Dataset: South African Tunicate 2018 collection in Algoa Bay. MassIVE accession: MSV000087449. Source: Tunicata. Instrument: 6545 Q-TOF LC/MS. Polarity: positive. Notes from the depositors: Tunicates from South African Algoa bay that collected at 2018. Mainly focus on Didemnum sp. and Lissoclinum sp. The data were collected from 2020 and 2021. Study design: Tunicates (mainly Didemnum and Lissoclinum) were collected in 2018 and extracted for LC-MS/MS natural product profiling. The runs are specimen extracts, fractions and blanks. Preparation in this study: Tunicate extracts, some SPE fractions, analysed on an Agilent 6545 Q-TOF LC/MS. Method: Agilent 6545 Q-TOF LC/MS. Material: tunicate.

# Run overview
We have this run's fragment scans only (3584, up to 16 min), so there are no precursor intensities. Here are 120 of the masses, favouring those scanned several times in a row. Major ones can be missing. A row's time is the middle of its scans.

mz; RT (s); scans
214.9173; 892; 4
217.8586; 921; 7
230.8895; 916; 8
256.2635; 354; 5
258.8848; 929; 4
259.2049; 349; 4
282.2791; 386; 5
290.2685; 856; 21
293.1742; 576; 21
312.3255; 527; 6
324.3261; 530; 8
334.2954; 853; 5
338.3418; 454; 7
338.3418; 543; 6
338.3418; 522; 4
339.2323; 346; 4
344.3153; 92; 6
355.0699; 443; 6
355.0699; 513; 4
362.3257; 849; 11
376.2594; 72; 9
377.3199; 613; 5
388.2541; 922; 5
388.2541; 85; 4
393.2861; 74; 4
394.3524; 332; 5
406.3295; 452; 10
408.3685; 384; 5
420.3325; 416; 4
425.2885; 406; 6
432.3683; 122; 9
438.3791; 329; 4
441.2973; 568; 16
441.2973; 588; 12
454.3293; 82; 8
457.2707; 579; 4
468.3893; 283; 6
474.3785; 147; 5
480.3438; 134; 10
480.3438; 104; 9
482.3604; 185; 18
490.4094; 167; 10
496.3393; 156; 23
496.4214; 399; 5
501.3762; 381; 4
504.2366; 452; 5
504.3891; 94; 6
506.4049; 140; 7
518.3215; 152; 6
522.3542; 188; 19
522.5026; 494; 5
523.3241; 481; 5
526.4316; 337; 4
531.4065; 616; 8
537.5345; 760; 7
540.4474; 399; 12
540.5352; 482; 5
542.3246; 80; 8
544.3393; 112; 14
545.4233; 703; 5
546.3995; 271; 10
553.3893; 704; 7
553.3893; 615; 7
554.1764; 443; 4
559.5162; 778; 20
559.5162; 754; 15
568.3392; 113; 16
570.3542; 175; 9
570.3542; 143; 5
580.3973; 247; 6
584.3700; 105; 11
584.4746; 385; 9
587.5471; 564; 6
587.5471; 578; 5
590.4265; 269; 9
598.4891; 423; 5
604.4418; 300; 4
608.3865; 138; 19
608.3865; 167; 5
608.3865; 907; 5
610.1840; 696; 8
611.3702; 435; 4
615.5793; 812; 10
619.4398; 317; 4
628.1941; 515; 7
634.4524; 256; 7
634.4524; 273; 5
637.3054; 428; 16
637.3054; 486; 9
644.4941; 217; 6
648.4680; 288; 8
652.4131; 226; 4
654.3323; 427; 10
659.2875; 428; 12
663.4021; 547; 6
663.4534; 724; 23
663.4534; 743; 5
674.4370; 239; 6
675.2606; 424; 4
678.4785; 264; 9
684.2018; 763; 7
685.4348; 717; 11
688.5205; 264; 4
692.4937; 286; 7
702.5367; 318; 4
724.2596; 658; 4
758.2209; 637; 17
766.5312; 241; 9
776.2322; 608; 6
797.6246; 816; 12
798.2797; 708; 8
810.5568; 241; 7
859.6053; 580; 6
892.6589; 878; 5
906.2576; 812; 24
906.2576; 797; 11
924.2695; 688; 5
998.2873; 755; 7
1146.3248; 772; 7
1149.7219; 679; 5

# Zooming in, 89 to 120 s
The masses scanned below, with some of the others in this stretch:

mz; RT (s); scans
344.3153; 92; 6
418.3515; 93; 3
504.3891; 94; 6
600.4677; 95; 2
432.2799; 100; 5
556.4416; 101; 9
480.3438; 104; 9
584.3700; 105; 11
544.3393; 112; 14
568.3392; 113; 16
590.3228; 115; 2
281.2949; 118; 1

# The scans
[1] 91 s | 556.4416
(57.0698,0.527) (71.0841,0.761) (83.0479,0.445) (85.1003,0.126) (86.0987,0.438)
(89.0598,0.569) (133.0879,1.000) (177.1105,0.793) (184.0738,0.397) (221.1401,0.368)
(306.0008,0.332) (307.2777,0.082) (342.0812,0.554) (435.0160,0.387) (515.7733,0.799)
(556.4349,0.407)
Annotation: Low-mass fragments fit 89.0598 C4H9O2+, 85.1003 C6H13+, 57.0698 C4H9+. Possible markers: 89.0598 (polyethylene glycol unit). Formula: undetermined. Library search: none.

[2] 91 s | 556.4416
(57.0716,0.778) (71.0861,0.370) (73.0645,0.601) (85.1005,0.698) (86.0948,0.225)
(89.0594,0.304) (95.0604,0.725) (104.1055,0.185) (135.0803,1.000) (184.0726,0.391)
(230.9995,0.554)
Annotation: Low-mass fragments fit 95.0604 C5H7N2+, 89.0594 C4H9O2+, 85.1005 C6H13+, 71.0861 C5H11+. Possible markers: 89.0594 (polyethylene glycol unit). Formula: undetermined. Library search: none.

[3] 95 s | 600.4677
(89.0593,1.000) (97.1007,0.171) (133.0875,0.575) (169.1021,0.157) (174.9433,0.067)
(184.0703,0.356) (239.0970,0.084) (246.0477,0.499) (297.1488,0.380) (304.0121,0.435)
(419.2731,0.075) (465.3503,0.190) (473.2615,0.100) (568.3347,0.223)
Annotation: Low-mass fragments fit 97.1007 C7H13+, 89.0593 C4H9O2+. Possible markers: 89.0593 (polyethylene glycol unit). Formula: undetermined. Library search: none.

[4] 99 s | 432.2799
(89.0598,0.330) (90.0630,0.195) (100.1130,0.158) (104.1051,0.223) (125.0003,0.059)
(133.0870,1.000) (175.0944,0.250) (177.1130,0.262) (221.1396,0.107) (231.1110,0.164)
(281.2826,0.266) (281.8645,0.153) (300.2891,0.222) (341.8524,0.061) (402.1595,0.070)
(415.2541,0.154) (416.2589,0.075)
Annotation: Composition C18H42NO10+; not identified further. A better scan would help confirm this.

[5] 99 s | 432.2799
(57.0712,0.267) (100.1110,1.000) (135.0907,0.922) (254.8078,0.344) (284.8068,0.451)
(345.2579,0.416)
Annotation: Composition C18H42NO10+; not identified further. A better scan would help confirm this. Some main peaks are unassigned, so the spectrum may be mixed.

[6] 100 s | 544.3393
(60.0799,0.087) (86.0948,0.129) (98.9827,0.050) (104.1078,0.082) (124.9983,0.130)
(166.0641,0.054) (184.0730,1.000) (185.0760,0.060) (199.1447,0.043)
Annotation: Level 3: LPC 20:4 | C28H50NO7P | [M+H]+. Double-bond position and branching are not determined.
Peaks:
  60.0799 C3H10N+
  104.1078 C5H14NO+
  166.0641 C12H8N+
  184.0730 C5H15NO4P+

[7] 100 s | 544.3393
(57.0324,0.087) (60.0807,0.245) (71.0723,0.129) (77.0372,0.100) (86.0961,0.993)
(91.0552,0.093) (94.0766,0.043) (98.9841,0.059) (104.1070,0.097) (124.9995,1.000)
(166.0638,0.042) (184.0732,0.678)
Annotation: Level 3: LPC 20:4 | C28H50NO7P | [M+H]+.
Peaks:
  60.0807 C3H10N+
  86.0961 C5H12N+
  98.9841 H4O4P+
  104.1070 C5H14NO+
  124.9995 C2H6O4P+
  184.0732 C5H15NO4P+

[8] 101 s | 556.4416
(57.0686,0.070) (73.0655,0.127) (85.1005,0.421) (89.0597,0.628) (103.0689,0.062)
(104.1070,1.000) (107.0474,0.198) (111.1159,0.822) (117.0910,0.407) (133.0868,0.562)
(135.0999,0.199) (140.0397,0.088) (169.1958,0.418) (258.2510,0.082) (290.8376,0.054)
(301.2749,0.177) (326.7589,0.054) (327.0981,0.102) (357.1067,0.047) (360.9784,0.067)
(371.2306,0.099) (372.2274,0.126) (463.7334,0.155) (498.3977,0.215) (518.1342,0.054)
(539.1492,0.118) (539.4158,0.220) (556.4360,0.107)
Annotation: Composition C28H62NO9+; not identified further. Estimated probability 0.97. Likely class: Organooxygen compounds.
Peaks:
  73.0655 C4H9O+
  85.1005 C6H13+
  89.0597 C4H9O2+
  111.1159 C8H15+
  117.0910 C6H13O2+
  133.0868 C6H13O3+
  169.1958 C12H25+
  301.2749 C18H37O3+
  539.4158 C28H59O9+
  556.4360 precursor

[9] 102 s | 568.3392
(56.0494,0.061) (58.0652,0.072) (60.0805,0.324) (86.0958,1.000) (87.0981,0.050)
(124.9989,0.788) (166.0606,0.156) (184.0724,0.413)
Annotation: Composition C30H51NO7P+; not identified further. Estimated probability 0.98.
Peaks:
  56.0494 C3H6N+
  58.0652 C3H8N+
  60.0805 C3H10N+
  86.0958 C5H12N+
  124.9989 C2H6O4P+
  184.0724 C5H15NO4P+

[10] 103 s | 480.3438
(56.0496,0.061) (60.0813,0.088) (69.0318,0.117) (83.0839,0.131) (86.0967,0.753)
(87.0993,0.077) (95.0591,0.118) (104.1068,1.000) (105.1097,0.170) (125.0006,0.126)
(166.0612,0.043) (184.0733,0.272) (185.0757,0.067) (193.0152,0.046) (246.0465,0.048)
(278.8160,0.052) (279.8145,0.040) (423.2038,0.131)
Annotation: Ion C24H51NO6P+, likely [M+H]+ of C24H50NO6P; structure open. Estimated probability 0.91. Likely class: Glycerophospholipids.
Peaks:
  56.0496 C3H6N+
  60.0813 C3H10N+
  86.0967 C5H12N+
  104.1068 C5H14NO+
  125.0006 C2H6O4P+
  184.0733 C5H15NO4P+

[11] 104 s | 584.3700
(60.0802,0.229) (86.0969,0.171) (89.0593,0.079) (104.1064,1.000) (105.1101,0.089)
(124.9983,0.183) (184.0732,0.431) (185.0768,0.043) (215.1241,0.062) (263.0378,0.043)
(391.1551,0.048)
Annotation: Level 3: LPC 23:5 | C31H54NO7P | [M+H]+.
Peaks:
  60.0802 C3H10N+
  86.0969 C5H12N+
  104.1064 C5H14NO+
  184.0732 C5H15NO4P+

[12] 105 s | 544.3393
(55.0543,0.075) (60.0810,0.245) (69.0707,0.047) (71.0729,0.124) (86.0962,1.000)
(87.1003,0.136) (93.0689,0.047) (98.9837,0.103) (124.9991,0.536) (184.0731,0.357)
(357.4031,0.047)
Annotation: Composition C28H51NO7P+; not identified further. Estimated probability 0.99.
Peaks:
  55.0543 C4H7+
  60.0810 C3H10N+
  69.0707 C5H9+
  86.0962 C5H12N+
  93.0689 C7H9+
  98.9837 H4O4P+
  124.9991 C2H6O4P+
  184.0731 C5H15NO4P+

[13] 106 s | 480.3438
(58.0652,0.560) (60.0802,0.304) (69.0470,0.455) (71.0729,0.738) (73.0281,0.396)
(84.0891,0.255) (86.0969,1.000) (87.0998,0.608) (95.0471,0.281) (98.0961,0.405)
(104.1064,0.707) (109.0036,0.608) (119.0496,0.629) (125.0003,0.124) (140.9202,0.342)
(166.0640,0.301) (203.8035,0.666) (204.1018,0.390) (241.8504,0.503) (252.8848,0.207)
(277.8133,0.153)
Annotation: Composition C24H51NO6P+; not identified further. Estimated probability 0.91.
Peaks:
  58.0652 C3H8N+
  60.0802 C3H10N+
  73.0281 C3H5O2+
  86.0969 C5H12N+
  98.0961 C6H12N+
  104.1064 C5H14NO+
  119.0496 C8H7O+
  125.0003 C2H6O4P+
  204.1018 C12H14NO2+

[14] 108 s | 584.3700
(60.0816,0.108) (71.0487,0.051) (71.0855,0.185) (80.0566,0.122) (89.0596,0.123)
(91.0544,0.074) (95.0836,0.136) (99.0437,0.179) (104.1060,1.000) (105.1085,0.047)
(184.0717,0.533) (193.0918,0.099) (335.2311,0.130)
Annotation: [M+H]+ of LPC 23:5, C31H54NO7P (rule-based lipid annotation).
Peaks:
  60.0816 C3H10N+
  71.0487 C4H7O+
  71.0855 C5H11+
  91.0544 C7H7+
  99.0437 C5H7O2+
  104.1060 C5H14NO+

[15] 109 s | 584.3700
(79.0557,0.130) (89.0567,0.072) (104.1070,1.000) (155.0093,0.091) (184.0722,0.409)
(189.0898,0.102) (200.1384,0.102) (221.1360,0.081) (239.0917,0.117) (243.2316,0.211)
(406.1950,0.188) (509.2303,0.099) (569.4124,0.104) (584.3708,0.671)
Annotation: LPC 23:5, C31H54NO7P, [M+H]+; lysophosphatidylcholine by its class-specific fragments.
Peaks:
  104.1070 C5H14NO+
  184.0722 C5H15NO4P+
  243.2316 C15H31O2+
  584.3708 precursor

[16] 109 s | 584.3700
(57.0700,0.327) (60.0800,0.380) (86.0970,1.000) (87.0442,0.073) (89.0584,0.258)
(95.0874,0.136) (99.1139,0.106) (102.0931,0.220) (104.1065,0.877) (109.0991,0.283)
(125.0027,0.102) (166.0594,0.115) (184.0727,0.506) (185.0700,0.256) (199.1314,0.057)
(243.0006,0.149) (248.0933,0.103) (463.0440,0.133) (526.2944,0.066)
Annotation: lysophosphatidylcholine; LPC 23:5; C31H54NO7P; [M+H]+.
Peaks:
  57.0700 C4H9+
  60.0800 C3H10N+
  86.0970 C5H12N+
  87.0442 C4H7O2+
  104.1065 C5H14NO+
  184.0727 C5H15NO4P+
  526.2944 C27H45NO7P+

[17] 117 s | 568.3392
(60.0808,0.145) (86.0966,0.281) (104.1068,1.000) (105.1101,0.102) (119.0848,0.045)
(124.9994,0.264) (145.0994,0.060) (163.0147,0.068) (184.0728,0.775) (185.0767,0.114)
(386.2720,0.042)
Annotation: [M+H]+ of LPC 22:6, C30H50NO7P (rule-based lipid annotation).
Peaks:
  60.0808 C3H10N+
  86.0966 C5H12N+
  104.1068 C5H14NO+
  119.0848 C9H11+
  124.9994 C2H6O4P+
  163.0147 C5H8O4P+
  184.0728 C5H15NO4P+

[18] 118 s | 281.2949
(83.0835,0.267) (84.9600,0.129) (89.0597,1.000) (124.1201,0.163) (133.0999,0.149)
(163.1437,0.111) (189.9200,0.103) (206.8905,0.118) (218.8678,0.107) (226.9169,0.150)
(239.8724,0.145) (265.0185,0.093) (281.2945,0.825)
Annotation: Formula: undetermined. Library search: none.

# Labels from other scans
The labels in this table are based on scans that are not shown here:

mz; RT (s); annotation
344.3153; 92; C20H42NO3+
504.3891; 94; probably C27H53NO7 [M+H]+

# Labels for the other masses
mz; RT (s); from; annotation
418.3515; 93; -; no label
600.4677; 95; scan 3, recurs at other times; no label (perhaps background, or a peak's tail)
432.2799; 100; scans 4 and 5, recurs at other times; probably C18H42NO10+ (perhaps background, or a peak's tail)
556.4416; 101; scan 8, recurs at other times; C28H62NO9+ (perhaps background, or a peak's tail)
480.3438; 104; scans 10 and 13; probably C24H50NO6P [M+H]+
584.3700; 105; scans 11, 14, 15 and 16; LPC 23:5, C31H54NO7P [M+H]+
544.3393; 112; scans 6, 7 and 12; LPC 20:4, C28H50NO7P [M+H]+
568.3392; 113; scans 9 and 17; LPC 22:6, C30H50NO7P [M+H]+
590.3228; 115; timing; probably [M+Na]+ of the molecule that gives 568.3392 (LPC 22:6)
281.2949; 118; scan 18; no label

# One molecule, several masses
- At 113 s, 2 masses probably come from one molecule, LPC 22:6 (C30H50NO7P): 568.3392 [M+H]+ and 590.3228 [M+Na]+.